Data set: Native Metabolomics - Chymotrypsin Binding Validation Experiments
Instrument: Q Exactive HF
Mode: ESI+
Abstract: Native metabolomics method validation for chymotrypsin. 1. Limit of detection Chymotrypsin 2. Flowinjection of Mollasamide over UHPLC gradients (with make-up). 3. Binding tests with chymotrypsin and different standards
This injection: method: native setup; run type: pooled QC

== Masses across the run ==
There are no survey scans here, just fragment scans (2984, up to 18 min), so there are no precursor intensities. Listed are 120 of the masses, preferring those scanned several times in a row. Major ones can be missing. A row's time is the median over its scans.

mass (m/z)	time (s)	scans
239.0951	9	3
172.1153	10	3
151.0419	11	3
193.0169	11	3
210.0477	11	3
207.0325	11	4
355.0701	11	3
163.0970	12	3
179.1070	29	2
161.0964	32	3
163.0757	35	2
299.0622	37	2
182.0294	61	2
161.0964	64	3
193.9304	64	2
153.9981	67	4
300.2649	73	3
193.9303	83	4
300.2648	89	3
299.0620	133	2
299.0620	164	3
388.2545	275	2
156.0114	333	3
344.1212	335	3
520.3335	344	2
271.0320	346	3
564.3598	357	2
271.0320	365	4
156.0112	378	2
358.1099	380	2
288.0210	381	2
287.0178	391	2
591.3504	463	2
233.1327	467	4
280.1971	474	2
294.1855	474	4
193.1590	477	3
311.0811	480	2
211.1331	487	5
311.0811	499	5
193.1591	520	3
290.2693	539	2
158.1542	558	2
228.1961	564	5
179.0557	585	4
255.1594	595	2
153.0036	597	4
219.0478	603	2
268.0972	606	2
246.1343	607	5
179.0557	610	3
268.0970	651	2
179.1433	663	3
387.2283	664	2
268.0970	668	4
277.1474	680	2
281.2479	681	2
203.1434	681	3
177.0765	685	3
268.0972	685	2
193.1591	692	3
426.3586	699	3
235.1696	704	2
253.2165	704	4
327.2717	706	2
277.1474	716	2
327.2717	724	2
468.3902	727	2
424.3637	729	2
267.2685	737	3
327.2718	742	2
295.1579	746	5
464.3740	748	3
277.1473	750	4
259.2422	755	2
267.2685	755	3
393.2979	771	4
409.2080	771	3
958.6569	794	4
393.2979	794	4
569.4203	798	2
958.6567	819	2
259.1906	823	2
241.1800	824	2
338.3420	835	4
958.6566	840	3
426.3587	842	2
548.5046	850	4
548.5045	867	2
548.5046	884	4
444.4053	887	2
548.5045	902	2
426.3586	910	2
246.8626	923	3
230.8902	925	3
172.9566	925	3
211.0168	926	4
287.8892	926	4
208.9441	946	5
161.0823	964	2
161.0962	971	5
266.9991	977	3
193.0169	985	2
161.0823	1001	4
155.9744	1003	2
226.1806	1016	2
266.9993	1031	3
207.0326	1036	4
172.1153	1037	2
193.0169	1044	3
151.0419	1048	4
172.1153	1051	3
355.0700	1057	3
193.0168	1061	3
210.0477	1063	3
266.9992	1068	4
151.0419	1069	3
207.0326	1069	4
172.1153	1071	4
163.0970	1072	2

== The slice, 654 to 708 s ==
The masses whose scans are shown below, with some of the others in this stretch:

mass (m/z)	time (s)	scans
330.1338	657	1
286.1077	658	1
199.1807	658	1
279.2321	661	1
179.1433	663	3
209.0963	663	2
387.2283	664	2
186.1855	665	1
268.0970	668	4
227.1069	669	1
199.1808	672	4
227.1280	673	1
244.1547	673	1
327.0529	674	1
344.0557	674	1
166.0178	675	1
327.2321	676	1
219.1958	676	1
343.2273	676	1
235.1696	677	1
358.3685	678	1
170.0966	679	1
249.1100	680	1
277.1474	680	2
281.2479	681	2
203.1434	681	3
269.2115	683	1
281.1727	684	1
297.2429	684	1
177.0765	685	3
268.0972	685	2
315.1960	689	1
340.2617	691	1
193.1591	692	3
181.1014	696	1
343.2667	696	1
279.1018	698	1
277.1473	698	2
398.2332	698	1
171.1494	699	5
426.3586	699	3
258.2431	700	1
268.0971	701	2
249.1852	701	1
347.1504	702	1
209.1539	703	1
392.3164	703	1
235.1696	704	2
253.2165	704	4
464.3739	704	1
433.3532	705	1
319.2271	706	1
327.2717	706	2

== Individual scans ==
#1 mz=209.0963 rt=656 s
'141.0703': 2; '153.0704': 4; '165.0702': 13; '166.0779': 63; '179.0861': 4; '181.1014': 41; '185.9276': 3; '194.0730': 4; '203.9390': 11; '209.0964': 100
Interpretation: Ion formula C15H13O+; adduct and structure open.
Fragment ions:
m/z 209.0964 C15H13O+ precursor
m/z 181.1014 C14H13+ (loss of CO)
m/z 179.0861 C14H11+ (loss of CH2O)
m/z 166.0779 C13H10+•
m/z 165.0702 C13H9+ (loss of C2H4O)
m/z 153.0704 C12H9+ (loss of C3H4O)

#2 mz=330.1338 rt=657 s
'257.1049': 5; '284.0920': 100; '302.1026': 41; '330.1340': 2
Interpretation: Likely formula C18H19NO5 ([M+H]+, ion C18H20NO5+).
Fragment ions:
m/z 330.1340 C18H20NO5+ precursor
m/z 302.1026 C16H16NO5+ (loss of C2H4)
m/z 284.0920 C16H14NO4+ (loss of C2H6O)

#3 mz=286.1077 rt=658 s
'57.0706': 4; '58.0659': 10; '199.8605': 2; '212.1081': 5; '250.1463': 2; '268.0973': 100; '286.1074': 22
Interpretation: [M+H]+ of C16H15NO4, probably Coumarin 343, O=C(O)c1cc2cc3c4c(c2oc1=O)CCCN4CCC3. Class: Coumarins and derivatives.
Possible structures for C16H15NO4 [M+H]+ (probability):
0.81 Coumarin 343, O=C(O)c1cc2cc3c4c(c2oc1=O)CCCN4CCC3
0.19 other
Fragment ions:
m/z 286.1074 C16H16NO4+ precursor
m/z 268.0973 C16H14NO3+ (loss of H2O)
m/z 212.1081 C14H14NO+ (loss of C2H2O3)
m/z 58.0659 C3H8N+

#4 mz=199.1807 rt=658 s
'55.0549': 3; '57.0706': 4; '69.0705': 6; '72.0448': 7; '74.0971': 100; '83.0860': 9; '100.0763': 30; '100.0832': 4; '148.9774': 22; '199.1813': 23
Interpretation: Likely formula C11H22N2O ([M+H]+, ion C11H23N2O+).
Possible structures for C11H22N2O [M+H]+ (probability):
0.20 3-cyclohexyl-1,1-diethylurea, CCN(CC)C(=O)NC1CCCCC1
0.80 other
Fragment ions:
m/z 199.1813 C11H23N2O+ precursor
m/z 100.0763 C5H10NO+ (loss of C6H13N)
m/z 83.0860 C6H11+
m/z 74.0971 C4H12N+
m/z 72.0448 C3H6NO+
m/z 69.0705 C5H9+

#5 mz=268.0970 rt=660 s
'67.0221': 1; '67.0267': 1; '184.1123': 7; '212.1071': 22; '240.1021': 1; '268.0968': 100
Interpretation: Ion formula C16H14NO3+; adduct and structure open.
Fragment ions:
m/z 268.0968 C16H14NO3+ precursor
m/z 240.1021 C15H14NO2+ (loss of CO)
m/z 212.1071 C14H14NO+ (loss of C2O2)
m/z 184.1123 C13H14N+ (loss of C3O3)

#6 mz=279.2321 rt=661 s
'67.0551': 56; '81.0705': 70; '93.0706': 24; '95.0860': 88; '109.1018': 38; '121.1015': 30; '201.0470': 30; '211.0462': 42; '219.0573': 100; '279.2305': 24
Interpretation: Ion formula C18H31O2+; adduct and structure open.
Fragment ions:
m/z 279.2305 C18H31O2+ precursor
m/z 121.1015 C9H13+
m/z 109.1018 C8H13+
m/z 95.0860 C7H11+
m/z 93.0706 C7H9+
m/z 81.0705 C6H9+
m/z 67.0551 C5H7+

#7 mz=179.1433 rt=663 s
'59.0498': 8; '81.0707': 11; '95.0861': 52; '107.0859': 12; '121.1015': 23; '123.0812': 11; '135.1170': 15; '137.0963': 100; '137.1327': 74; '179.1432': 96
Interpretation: Likely formula C12H18O ([M+H]+, ion C12H19O+).
Fragment ions:
m/z 179.1432 C12H19O+ precursor
m/z 137.1327 C10H17+ (loss of C2H2O)
m/z 137.0963 C9H13O+ (loss of C3H6)
m/z 135.1170 C10H15+ (loss of C2H4O)
m/z 123.0812 C8H11O+ (loss of C4H8)
m/z 121.1015 C9H13+ (loss of C3H6O)
m/z 107.0859 C8H11+ (loss of C4H8O)
m/z 95.0861 C7H11+ (loss of C5H8O)
m/z 81.0707 C6H9+ (loss of C6H10O)
m/z 59.0498 C3H7O+

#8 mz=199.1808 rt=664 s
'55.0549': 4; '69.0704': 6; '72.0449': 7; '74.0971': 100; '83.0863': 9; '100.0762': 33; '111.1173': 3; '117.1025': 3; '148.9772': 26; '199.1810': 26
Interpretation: Likely formula C11H22N2O ([M+H]+, ion C11H23N2O+).
Possible structures for C11H22N2O [M+H]+ (probability):
0.20 3-cyclohexyl-1,1-diethylurea, CCN(CC)C(=O)NC1CCCCC1
0.80 other
Fragment ions:
m/z 199.1810 C11H23N2O+ precursor
m/z 100.0762 C5H10NO+ (loss of C6H13N)
m/z 83.0863 C6H11+
m/z 74.0971 C4H12N+
m/z 72.0449 C3H6NO+
m/z 69.0704 C5H9+

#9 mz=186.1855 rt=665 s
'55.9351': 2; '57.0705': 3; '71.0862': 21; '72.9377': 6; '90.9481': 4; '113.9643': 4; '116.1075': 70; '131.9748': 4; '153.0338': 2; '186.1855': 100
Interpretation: Likely formula C11H23NO ([M+H]+, ion C11H24NO+).
Possible structures for C11H23NO [M+H]+ (probability):
0.11 3-methyl-N-(2-methylbutyl)pentanamide, CCC(C)CNC(=O)CC(C)CC
0.08 CCC(C)CNC(=O)C(C)C(C)C (in silico)
0.03 CCCCCNC(=O)CC(C)CC (in silico)
0.78 other
Fragment ions:
m/z 186.1855 C11H24NO+ precursor
m/z 116.1075 C6H14NO+ (loss of C5H10)
m/z 71.0862 C5H11+
m/z 57.0705 C4H9+

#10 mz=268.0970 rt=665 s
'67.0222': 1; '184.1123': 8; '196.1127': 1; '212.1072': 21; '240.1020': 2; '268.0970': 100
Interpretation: Ion formula C16H14NO3+; adduct and structure open.
Fragment ions:
m/z 268.0970 C16H14NO3+ precursor
m/z 240.1020 C15H14NO2+ (loss of CO)
m/z 212.1072 C14H14NO+ (loss of C2O2)
m/z 184.1123 C13H14N+ (loss of C3O3)

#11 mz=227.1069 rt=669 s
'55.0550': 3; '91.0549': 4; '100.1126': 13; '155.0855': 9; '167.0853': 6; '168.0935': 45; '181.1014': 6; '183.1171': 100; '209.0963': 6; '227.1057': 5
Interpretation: Ion formula C15H15O2+; adduct and structure open.
Fragment ions:
m/z 227.1057 C15H15O2+ precursor
m/z 209.0963 C15H13O+ (loss of H2O)
m/z 183.1171 C14H15+ (loss of CO2)
m/z 181.1014 C14H13+ (loss of CH2O2)
m/z 168.0935 C13H12+•
m/z 167.0853 C13H11+ (loss of C2H4O2)
m/z 155.0855 C12H11+ (loss of C3H4O2)
m/z 91.0549 C7H7+

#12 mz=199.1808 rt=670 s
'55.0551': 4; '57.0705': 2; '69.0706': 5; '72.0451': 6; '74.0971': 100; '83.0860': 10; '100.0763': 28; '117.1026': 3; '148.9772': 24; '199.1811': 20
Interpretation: Likely formula C11H22N2O ([M+H]+, ion C11H23N2O+).
Possible structures for C11H22N2O [M+H]+ (probability):
0.20 3-cyclohexyl-1,1-diethylurea, CCN(CC)C(=O)NC1CCCCC1
0.80 other
Fragment ions:
m/z 199.1811 C11H23N2O+ precursor
m/z 100.0763 C5H10NO+ (loss of C6H13N)
m/z 83.0860 C6H11+
m/z 74.0971 C4H12N+
m/z 72.0451 C3H6NO+
m/z 69.0706 C5H9+

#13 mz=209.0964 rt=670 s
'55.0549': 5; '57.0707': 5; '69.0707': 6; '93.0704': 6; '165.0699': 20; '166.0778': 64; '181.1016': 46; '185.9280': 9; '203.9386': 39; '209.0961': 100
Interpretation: Ion formula C15H13O+; adduct and structure open.
Fragment ions:
m/z 209.0961 C15H13O+ precursor
m/z 181.1016 C14H13+ (loss of CO)
m/z 166.0778 C13H10+•
m/z 165.0699 C13H9+ (loss of C2H4O)
m/z 93.0704 C7H9+
m/z 55.0549 C4H7+

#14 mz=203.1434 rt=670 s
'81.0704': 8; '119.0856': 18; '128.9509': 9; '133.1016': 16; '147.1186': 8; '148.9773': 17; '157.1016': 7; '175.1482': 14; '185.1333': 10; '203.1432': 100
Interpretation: Ion formula C14H19O+; adduct and structure open.
Possible structures for C14H18O [M+H]+ (probability):
0.10 CC1(C)CCCC2=C(C=O)CC=CC=C21
0.09 1,3,6-trimethyltricyclo[5.3.1.03,8]undeca-5,9-dien-2-one, CC1=CCC2(C)C(=O)C3(C)C=CC2C1C3
0.07 C=CCC1C=C(C)C(C)=CC(C=O)=CC1
0.07 3a,5-dimethyl-6-prop-1-en-2-yl-5,7a-dihydro-3H-inden-4-one, C=C(C)C1=CC2C=CCC2(C)C(=O)C1C
0.67 other
Fragment ions:
m/z 203.1432 C14H19O+ precursor
m/z 185.1333 C14H17+ (loss of H2O)
m/z 175.1482 C13H19+ (loss of CO)
m/z 157.1016 C12H13+ (loss of C2H6O)
m/z 133.1016 C10H13+ (loss of C4H6O)
m/z 119.0856 C9H11+ (loss of C5H8O)
m/z 81.0704 C6H9+

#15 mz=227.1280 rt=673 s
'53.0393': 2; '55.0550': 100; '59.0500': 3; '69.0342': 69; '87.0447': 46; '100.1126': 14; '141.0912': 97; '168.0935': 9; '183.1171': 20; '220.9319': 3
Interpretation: Likely formula C12H18O4 ([M+H]+, ion C12H19O4+). Class: Carboxylic acids and derivatives.
Possible structures for C12H18O4 [M+H]+ (probability):
0.49 1,3-Butyleneglycol dimethacrylate, C=C(C)C(=O)OCCC(C)OC(=O)C(=C)C
0.21 Butane-1,4-diyl bis(2-methylprop-2-enoate), C=C(C)C(=O)OCCCCOC(=O)C(=C)C
0.06 4-[(E)-but-2-enoyl]oxybutyl (E)-but-2-enoate, CC=CC(=O)OCCCCOC(=O)C=CC
0.04 [3-[(E)-but-2-enoyl]oxy-2-methylpropyl] (E)-but-2-enoate, CC=CC(=O)OCC(C)COC(=O)C=CC
0.20 other
Fragment ions:
m/z 141.0912 C8H13O2+ (loss of C4H6O2)
m/z 87.0447 C4H7O2+
m/z 69.0342 C4H5O+
m/z 55.0550 C4H7+

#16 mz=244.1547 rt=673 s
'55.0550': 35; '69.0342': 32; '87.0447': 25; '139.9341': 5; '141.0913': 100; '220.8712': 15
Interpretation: Appears at about the same time as scan 15, and together they fit one molecule, C12H18O4, as [M+H]+ there and [M+NH4]+ here. Likely Butane-1,4-diyl bis(2-methylprop-2-enoate), C=C(C)C(=O)OCCCCOC(=O)C(=C)C or a close isomer (C12H18O4, [M+NH4]+).
Possible structures for C12H18O4 [M+NH4]+ (probability):
0.41 Butane-1,4-diyl bis(2-methylprop-2-enoate), C=C(C)C(=O)OCCCCOC(=O)C(=C)C
0.27 1,3-Butyleneglycol dimethacrylate, C=C(C)C(=O)OCCC(C)OC(=O)C(=C)C
0.32 other
Fragment ions:
m/z 141.0913 C8H13O2+
m/z 87.0447 C4H7O2+
m/z 69.0342 C4H5O+
m/z 55.0550 C4H7+

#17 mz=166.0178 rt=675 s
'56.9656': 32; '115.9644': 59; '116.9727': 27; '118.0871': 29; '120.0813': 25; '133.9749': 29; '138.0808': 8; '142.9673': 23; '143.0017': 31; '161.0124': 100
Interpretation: No annotation.

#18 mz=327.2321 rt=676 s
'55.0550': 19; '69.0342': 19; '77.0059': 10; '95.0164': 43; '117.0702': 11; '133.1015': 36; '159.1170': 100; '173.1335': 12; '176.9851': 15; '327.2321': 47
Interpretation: Likely formula C22H30O2 ([M+H]+, ion C22H31O2+).
Possible structures for C22H30O2 [M+H]+ (probability):
0.32 CC(C)c1ccc2c(c1)CCC1C(C)(C=CC(=O)O)CCCC21C
0.17 C=Cc1cc2c(cc1C(C)C)CCC1C(C)(C(=O)O)CCCC21C
0.51 other
Fragment ions:
m/z 327.2321 C22H31O2+ precursor
m/z 173.1335 C13H17+
m/z 159.1170 C12H15+
m/z 133.1015 C10H13+
m/z 117.0702 C9H9+
m/z 69.0342 C4H5O+
m/z 55.0550 C4H7+

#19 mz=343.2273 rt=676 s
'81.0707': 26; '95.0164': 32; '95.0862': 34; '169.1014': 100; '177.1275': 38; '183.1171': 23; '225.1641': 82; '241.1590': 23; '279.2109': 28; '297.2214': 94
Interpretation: Ion formula C22H31O3+; adduct and structure open.
Fragment ions:
m/z 279.2109 C21H27+ (loss of CH2O2 + H2O)
m/z 241.1590 C17H21O+
m/z 225.1641 C17H21+
m/z 183.1171 C14H15+
m/z 177.1275 C12H17O+
m/z 169.1014 C13H13+
m/z 95.0862 C7H11+
m/z 81.0707 C6H9+

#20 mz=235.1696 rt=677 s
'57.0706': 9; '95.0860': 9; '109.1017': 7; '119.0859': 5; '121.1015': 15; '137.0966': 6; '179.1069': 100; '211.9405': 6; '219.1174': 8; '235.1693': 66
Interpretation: Ion formula C15H23O2+; adduct and structure open.
Fragment ions:
m/z 235.1693 C15H23O2+ precursor
m/z 179.1069 C11H15O2+ (loss of C4H8)
m/z 137.0966 C9H13O+ (loss of C6H10O)
m/z 121.1015 C9H13+
m/z 119.0859 C9H11+
m/z 109.1017 C8H13+
m/z 95.0860 C7H11+
m/z 57.0706 C4H9+

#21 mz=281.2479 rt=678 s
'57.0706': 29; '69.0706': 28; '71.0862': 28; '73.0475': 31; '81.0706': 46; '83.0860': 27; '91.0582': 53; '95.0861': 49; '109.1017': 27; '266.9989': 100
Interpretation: Ion formula C18H33O2+; adduct and structure open.
Fragment ions:
m/z 109.1017 C8H13+
m/z 95.0861 C7H11+
m/z 83.0860 C6H11+
m/z 81.0706 C6H9+
m/z 71.0862 C5H11+
m/z 69.0706 C5H9+
m/z 57.0706 C4H9+

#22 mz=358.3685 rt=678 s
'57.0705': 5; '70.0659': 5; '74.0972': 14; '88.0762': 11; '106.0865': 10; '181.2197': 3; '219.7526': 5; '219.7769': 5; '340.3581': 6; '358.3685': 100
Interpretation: Ion formula C22H48NO2+; adduct and structure open.
Possible structures for C22H47NO2 [M+H]+ (probability):
0.11 Stearyldiethanolamine, CCCCCCCCCCCCCCCCCCN(CCO)CCO
0.89 other
Fragment ions:
m/z 358.3685 C22H48NO2+ precursor
m/z 340.3581 C22H46NO+ (loss of H2O)
m/z 106.0865 C4H12NO2+
m/z 88.0762 C4H10NO+
m/z 74.0972 C4H12N+
m/z 70.0659 C4H8N+
m/z 57.0705 C4H9+

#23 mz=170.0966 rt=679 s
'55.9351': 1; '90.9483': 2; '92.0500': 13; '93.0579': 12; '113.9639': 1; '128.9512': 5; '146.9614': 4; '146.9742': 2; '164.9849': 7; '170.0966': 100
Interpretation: Ion formula C12H12N+; adduct and structure open. Class: Benzene and substituted derivatives.
Fragment ions:
m/z 170.0966 C12H12N+ precursor
m/z 93.0579 C6H7N+•
m/z 92.0500 C6H6N+ (loss of C6H6)

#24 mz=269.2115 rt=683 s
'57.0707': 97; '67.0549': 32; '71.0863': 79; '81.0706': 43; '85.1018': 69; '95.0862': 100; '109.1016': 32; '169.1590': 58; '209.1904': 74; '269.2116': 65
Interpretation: Ion formula C16H29O3+; adduct and structure open.
Fragment ions:
m/z 269.2116 C16H29O3+ precursor
m/z 209.1904 C14H25O+ (loss of C2H4O2)
m/z 169.1590 C11H21O+
m/z 109.1016 C8H13+
m/z 95.0862 C7H11+
m/z 85.1018 C6H13+
m/z 81.0706 C6H9+
m/z 71.0863 C5H11+
m/z 67.0549 C5H7+
m/z 57.0707 C4H9+

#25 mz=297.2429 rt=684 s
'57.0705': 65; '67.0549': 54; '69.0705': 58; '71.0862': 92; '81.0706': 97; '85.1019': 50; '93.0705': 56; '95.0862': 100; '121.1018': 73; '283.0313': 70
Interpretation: Ion formula C18H33O3+; adduct and structure open.
Fragment ions:
m/z 121.1018 C9H13+
m/z 95.0862 C7H11+
m/z 93.0705 C7H9+
m/z 85.1019 C6H13+
m/z 81.0706 C6H9+
m/z 71.0862 C5H11+
m/z 69.0705 C5H9+
m/z 67.0549 C5H7+
m/z 57.0705 C4H9+

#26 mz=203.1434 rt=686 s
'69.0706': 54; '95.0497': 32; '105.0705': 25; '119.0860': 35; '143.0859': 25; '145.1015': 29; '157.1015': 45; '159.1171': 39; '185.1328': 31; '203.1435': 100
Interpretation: Ion formula C14H19O+; adduct and structure open.
Fragment ions:
m/z 203.1435 C14H19O+ precursor
m/z 185.1328 C14H17+ (loss of H2O)
m/z 159.1171 C12H15+ (loss of C2H4O)
m/z 157.1015 C12H13+ (loss of C2H6O)
m/z 145.1015 C11H13+ (loss of C3H6O)
m/z 143.0859 C11H11+ (loss of C3H8O)
m/z 119.0860 C9H11+ (loss of C5H8O)
m/z 105.0705 C8H9+ (loss of C6H10O)
m/z 95.0497 C6H7O+
m/z 69.0706 C5H9+

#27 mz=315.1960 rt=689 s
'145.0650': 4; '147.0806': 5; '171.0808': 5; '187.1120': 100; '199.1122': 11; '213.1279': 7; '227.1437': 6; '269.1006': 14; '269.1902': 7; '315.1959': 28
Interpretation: C20H26O3, seen as [M+H]+. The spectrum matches 1,4a-dimethyl-9-oxo-7-propan-2-yl-3,4,10,10a-tetrahydro-2H-phenanthrene-1-carboxylic acid, CC(C)c1ccc2c(c1)C(=O)CC1C(C)(C(=O)O)CCCC21C (MSI level 2).
Fragment ions:
m/z 315.1959 C20H27O3+ precursor
m/z 269.1902 C19H25O+ (loss of CH2O2)
m/z 227.1437 C16H19O+ (loss of C4H8O2)
m/z 213.1279 C15H17O+
m/z 199.1122 C14H15O+
m/z 187.1120 C13H15O+
m/z 171.0808 C12H11O+
m/z 147.0806 C10H11O+
m/z 145.0650 C10H9O+

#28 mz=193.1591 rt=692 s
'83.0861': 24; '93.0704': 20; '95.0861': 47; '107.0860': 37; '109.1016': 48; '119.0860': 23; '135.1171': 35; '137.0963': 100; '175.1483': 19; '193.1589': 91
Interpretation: Likely formula C13H20O ([M+H]+, ion C13H21O+).
Possible structures for C13H20O [M+H]+ (probability):
0.29 beta-ionone, CC(=O)C=CC1=C(C)CCCC1(C)C
0.04 2-methyl-3-(2,6,6-trimethylcyclohex-2-en-1-yl)prop-2-enal, CC(C=O)=CC1C(C)=CCCC1(C)C
0.04 3a,6-dimethyl-6a-propan-2-yl-3,4-dihydro-1H-pentalen-2-one, CC1=CCC2(C)CC(=O)CC12C(C)C
0.03 CC(C)=C1CCC2(C)CC(=O)CC12C
0.60 other
Fragment ions:
m/z 193.1589 C13H21O+ precursor
m/z 175.1483 C13H19+ (loss of H2O)
m/z 137.0963 C9H13O+ (loss of C4H8)
m/z 135.1171 C10H15+ (loss of C3H6O)
m/z 119.0860 C9H11+ (loss of C4H10O)
m/z 109.1016 C8H13+ (loss of C5H8O)
m/z 107.0860 C8H11+ (loss of C5H10O)
m/z 95.0861 C7H11+ (loss of C6H10O)
m/z 93.0704 C7H9+
m/z 83.0861 C6H11+

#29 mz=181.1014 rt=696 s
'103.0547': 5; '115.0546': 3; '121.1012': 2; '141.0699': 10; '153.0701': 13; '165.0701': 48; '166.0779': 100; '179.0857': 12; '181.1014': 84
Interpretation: Ion formula C14H13+; adduct and structure open.
Fragment ions:
m/z 181.1014 C14H13+ precursor
m/z 166.0779 C13H10+•
m/z 165.0701 C13H9+ (loss of CH4)
m/z 153.0701 C12H9+ (loss of C2H4)
m/z 141.0699 C11H9+ (loss of C3H4)
m/z 103.0547 C8H7+ (loss of C6H6)

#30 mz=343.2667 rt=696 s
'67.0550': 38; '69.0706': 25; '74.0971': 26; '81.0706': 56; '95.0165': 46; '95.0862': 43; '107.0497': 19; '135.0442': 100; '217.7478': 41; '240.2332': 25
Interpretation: Low-mass fragments fit 107.0497 C7H7O+, 95.0862 C7H11+, 81.0706 C6H9+, 74.0971 C4H12N+, 69.0706 C5H9+.

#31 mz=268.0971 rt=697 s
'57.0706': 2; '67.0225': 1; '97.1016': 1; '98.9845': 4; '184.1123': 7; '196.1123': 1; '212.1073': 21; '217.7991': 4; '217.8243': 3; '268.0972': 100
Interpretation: Ion formula C16H14NO3+; adduct and structure open. Class: Coumarins and derivatives.
Fragment ions:
m/z 268.0972 C16H14NO3+ precursor
m/z 212.1073 C14H14NO+ (loss of C2O2)
m/z 196.1123 C14H14N+ (loss of C2O3)
m/z 184.1123 C13H14N+ (loss of C3O3)

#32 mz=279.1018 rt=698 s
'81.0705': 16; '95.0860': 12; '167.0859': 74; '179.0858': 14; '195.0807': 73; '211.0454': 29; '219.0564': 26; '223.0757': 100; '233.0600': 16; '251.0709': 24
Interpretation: Precursor loses C2H4 to 251.0709, C2H6O to 233.0600. Candidate ion formulas, none certain: C18H15O3+ 0.84; C10H19N2O5S+ 0.08. If C18H15O3+: assigned ions: 251.0709 C16H11O3+, 233.0600 C16H9O2+, 223.0757 C15H11O2+, 195.0807 C14H11O+, 179.0858 C14H11+, 167.0859 C13H11+, 81.0705 C6H9+.

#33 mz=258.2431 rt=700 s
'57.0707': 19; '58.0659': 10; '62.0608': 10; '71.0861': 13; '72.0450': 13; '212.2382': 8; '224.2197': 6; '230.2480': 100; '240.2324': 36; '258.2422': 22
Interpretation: Likely formula C15H31NO2 ([M+H]+, ion C15H32NO2+).
Possible structures for C15H31NO2 [M+H]+ (probability):
0.20 CCCCCCCCCCCCN(C=O)CCO (in silico)
0.80 other
Fragment ions:
m/z 258.2422 C15H32NO2+ precursor
m/z 240.2324 C15H30NO+ (loss of H2O)
m/z 230.2480 C14H32NO+ (loss of CO)
m/z 212.2382 C14H30N+ (loss of CH2O2)
m/z 72.0450 C3H6NO+
m/z 71.0861 C5H11+
m/z 62.0608 C2H8NO+
m/z 58.0659 C3H8N+
m/z 57.0707 C4H9+

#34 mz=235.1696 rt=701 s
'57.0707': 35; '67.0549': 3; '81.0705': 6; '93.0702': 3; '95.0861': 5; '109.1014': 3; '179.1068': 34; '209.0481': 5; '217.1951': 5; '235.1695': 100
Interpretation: Likely formula C15H22O2 ([M+H]+, ion C15H23O2+).
Possible structures for C15H22O2 [M+H]+ (probability):
0.11 3,5-Ditert-butyl-4-hydroxybenzaldehyde, CC(C)(C)c1cc(C=O)cc(C(C)(C)C)c1O
0.11 3,5-Di-tert-butylsalicylaldehyde, CC(C)(C)c1cc(C=O)c(O)c(C(C)(C)C)c1
0.04 3,5-Di-tert-butylbenzoic acid, CC(C)(C)c1cc(C(=O)O)cc(C(C)(C)C)c1
0.74 other
Fragment ions:
m/z 235.1695 C15H23O2+ precursor
m/z 179.1068 C11H15O2+ (loss of C4H8)
m/z 109.1014 C8H13+
m/z 95.0861 C7H11+
m/z 93.0702 C7H9+
m/z 81.0705 C6H9+
m/z 67.0549 C5H7+
m/z 57.0707 C4H9+

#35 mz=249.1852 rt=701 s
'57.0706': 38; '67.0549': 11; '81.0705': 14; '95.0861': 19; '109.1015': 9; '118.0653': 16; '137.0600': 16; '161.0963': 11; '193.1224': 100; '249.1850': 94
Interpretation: Likely formula C16H24O2 ([M+H]+, ion C16H25O2+).
Possible structures for C16H24O2 [M+H]+ (probability):
0.30 3',5'-Bis(tert-butyl)-4'-hydroxyacetophenone, CC(=O)c1cc(C(C)(C)C)c(O)c(C(C)(C)C)c1
0.70 other
Fragment ions:
m/z 249.1850 C16H25O2+ precursor
m/z 193.1224 C12H17O2+ (loss of C4H8)
m/z 161.0963 C11H13O+ (loss of C5H12O)
m/z 137.0600 C8H9O2+
m/z 109.1015 C8H13+
m/z 95.0861 C7H11+
m/z 81.0705 C6H9+
m/z 67.0549 C5H7+
m/z 57.0706 C4H9+

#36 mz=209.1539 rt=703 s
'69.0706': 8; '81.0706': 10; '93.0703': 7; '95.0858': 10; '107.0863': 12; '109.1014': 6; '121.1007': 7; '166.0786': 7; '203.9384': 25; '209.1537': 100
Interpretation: Tentative composition C13H21O2+.
Fragment ions:
m/z 209.1537 C13H21O2+ precursor
m/z 121.1007 C9H13+ (loss of C4H8O2)
m/z 109.1014 C8H13+
m/z 107.0863 C8H11+
m/z 95.0858 C7H11+
m/z 93.0703 C7H9+
m/z 81.0706 C6H9+
m/z 69.0706 C5H9+

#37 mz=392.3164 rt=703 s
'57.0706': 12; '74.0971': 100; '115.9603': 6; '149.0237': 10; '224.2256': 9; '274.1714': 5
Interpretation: Ion formula C24H42NO3+; adduct and structure open.
Fragment ions:
m/z 149.0237 C8H5O3+
m/z 74.0971 C4H12N+
m/z 57.0706 C4H9+

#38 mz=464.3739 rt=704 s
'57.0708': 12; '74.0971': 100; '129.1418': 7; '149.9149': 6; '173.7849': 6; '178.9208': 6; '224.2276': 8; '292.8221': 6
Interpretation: Tentative composition C28H50NO4+.
Fragment ions:
m/z 74.0971 C4H12N+
m/z 57.0708 C4H9+

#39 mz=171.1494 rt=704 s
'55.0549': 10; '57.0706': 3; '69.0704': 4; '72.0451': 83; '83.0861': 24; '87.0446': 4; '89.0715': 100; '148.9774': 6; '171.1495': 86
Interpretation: Likely formula C9H18N2O ([M+H]+, ion C9H19N2O+).
Possible structures for C9H18N2O [M+H]+ (probability):
0.24 3-Cyclohexyl-1,1-dimethylurea, CN(C)C(=O)NC1CCCCC1
0.76 other
Fragment ions:
m/z 171.1495 C9H19N2O+ precursor
m/z 89.0715 C3H9N2O+ (loss of C6H10)
m/z 83.0861 C6H11+ (loss of C3H8N2O)
m/z 72.0451 C3H6NO+ (loss of C6H13N)
m/z 69.0704 C5H9+
m/z 55.0549 C4H7+

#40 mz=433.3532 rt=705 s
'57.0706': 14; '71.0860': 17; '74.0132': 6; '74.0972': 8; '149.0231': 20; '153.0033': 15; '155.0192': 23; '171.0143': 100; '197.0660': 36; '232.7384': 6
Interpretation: Low-mass fragments fit 74.0972 C4H12N+, 71.0860 C5H11+.

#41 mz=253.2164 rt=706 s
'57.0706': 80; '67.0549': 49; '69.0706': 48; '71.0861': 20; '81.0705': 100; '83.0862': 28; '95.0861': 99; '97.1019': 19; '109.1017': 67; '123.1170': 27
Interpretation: Ion formula C16H29O2+; adduct and structure open.
Fragment ions:
m/z 123.1170 C9H15+
m/z 109.1017 C8H13+
m/z 97.1019 C7H13+
m/z 95.0861 C7H11+
m/z 83.0862 C6H11+
m/z 81.0705 C6H9+
m/z 71.0861 C5H11+
m/z 69.0706 C5H9+
m/z 67.0549 C5H7+
m/z 57.0706 C4H9+

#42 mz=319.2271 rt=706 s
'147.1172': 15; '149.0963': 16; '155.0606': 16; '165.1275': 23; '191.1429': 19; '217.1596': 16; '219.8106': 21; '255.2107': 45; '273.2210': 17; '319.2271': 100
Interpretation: Likely formula C20H30O3 ([M+H]+, ion C20H31O3+).
Possible structures for C20H30O3 [M+H]+ (probability):
0.35 Isosteviol, CC12CCC3C(CCC4C(C)(C(=O)O)CCCC34C)(CC1=O)C2
0.18 Steviol, C=C1CC23CCC4C(C)(C(=O)O)CCCC4(C)C2CCC1(O)C3
0.09 C=CC1(C)CCC2C(=C(O)CC3C(C)(C(=O)O)CCCC23C)C1
0.04 7alpha-Hydroxykaur-16-en-19-oic acid, C=C1CC23CC1CCC2C1(C)CCCC(C)(C(=O)O)C1CC3O
0.04 CC(C)C1=CC2=C(O)CC3C(C)(C(=O)O)CCCC3(C)C2CC1
0.30 other
Fragment ions:
m/z 319.2271 C20H31O3+ precursor
m/z 217.1596 C15H21O+
m/z 191.1429 C13H19O+
m/z 165.1275 C11H17O+
m/z 149.0963 C10H13O+
m/z 147.1172 C11H15+

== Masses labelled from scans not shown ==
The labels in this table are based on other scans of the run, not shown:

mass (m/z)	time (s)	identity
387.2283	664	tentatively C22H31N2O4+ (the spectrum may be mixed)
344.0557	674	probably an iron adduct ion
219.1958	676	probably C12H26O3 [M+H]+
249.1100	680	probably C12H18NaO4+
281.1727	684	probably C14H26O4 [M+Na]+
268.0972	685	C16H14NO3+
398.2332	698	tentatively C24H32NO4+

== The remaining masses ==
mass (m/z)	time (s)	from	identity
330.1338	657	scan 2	probably C18H19NO5 [M+H]+
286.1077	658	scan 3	likely Coumarin 343, C16H15NO4 [M+H]+, usually a lab contaminant
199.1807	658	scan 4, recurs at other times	probably C11H22N2O [M+H]+ (perhaps background, or a peak's tail)
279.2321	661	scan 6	C18H31O2+
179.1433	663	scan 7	probably C12H18O [M+H]+
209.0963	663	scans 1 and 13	C15H13O+
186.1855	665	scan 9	probably C11H23NO [M+H]+
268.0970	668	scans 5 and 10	C16H14NO3+
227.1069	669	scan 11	C15H15O2+
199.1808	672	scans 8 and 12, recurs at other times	probably C11H22N2O [M+H]+ (perhaps background, or a peak's tail)
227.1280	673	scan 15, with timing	probably [M+H]+ of the molecule that gives 244.1547 (likely Butane-1,4-diyl bis(2-methylprop-2-enoate) or an isomer), usually a lab contaminant
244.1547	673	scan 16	likely Butane-1,4-diyl bis(2-methylprop-2-enoate) or an isomer, C12H18O4 [M+NH4]+, usually a lab contaminant
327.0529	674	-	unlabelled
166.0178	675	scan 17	unlabelled
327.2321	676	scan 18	probably C22H30O2 [M+H]+
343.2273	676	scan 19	C22H31O3+
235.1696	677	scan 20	C15H23O2+
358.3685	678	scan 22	C22H48NO2+
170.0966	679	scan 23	C12H12N+
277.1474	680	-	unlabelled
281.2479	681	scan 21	C18H33O2+
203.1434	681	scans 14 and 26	C14H19O+
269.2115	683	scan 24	C16H29O3+
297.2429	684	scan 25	C18H33O3+
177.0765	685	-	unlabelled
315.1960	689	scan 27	putatively 1,4a-dimethyl-9-oxo-7-propan-2-yl-3,4,10,10a-tetrahydro-2H-phenanthrene-1-carboxylic acid, C20H26O3 [M+H]+
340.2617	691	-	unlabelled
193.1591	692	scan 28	probably C13H20O [M+H]+
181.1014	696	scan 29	C14H13+
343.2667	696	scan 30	unlabelled
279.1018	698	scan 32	unlabelled
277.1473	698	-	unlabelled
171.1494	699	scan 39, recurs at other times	probably C9H18N2O [M+H]+ (perhaps background, or a peak's tail)
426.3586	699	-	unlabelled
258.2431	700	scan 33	probably C15H31NO2 [M+H]+
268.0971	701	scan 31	C16H14NO3+
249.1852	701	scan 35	probably C16H24O2 [M+H]+
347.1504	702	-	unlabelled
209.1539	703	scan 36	tentatively C13H21O2+
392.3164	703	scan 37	C24H42NO3+
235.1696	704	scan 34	probably C15H22O2 [M+H]+
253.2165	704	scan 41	C16H29O2+
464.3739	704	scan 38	tentatively C28H50NO4+
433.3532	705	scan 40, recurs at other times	unlabelled (perhaps background, or a peak's tail)
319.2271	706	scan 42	probably C20H30O3 [M+H]+
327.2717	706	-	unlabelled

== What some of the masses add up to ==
- At 673 s, 2 masses probably come from one molecule, likely Butane-1,4-diyl bis(2-methylprop-2-enoate) or an isomer (C12H18O4), usually a lab contaminant: 244.1547 [M+NH4]+ and 227.1280 [M+H]+.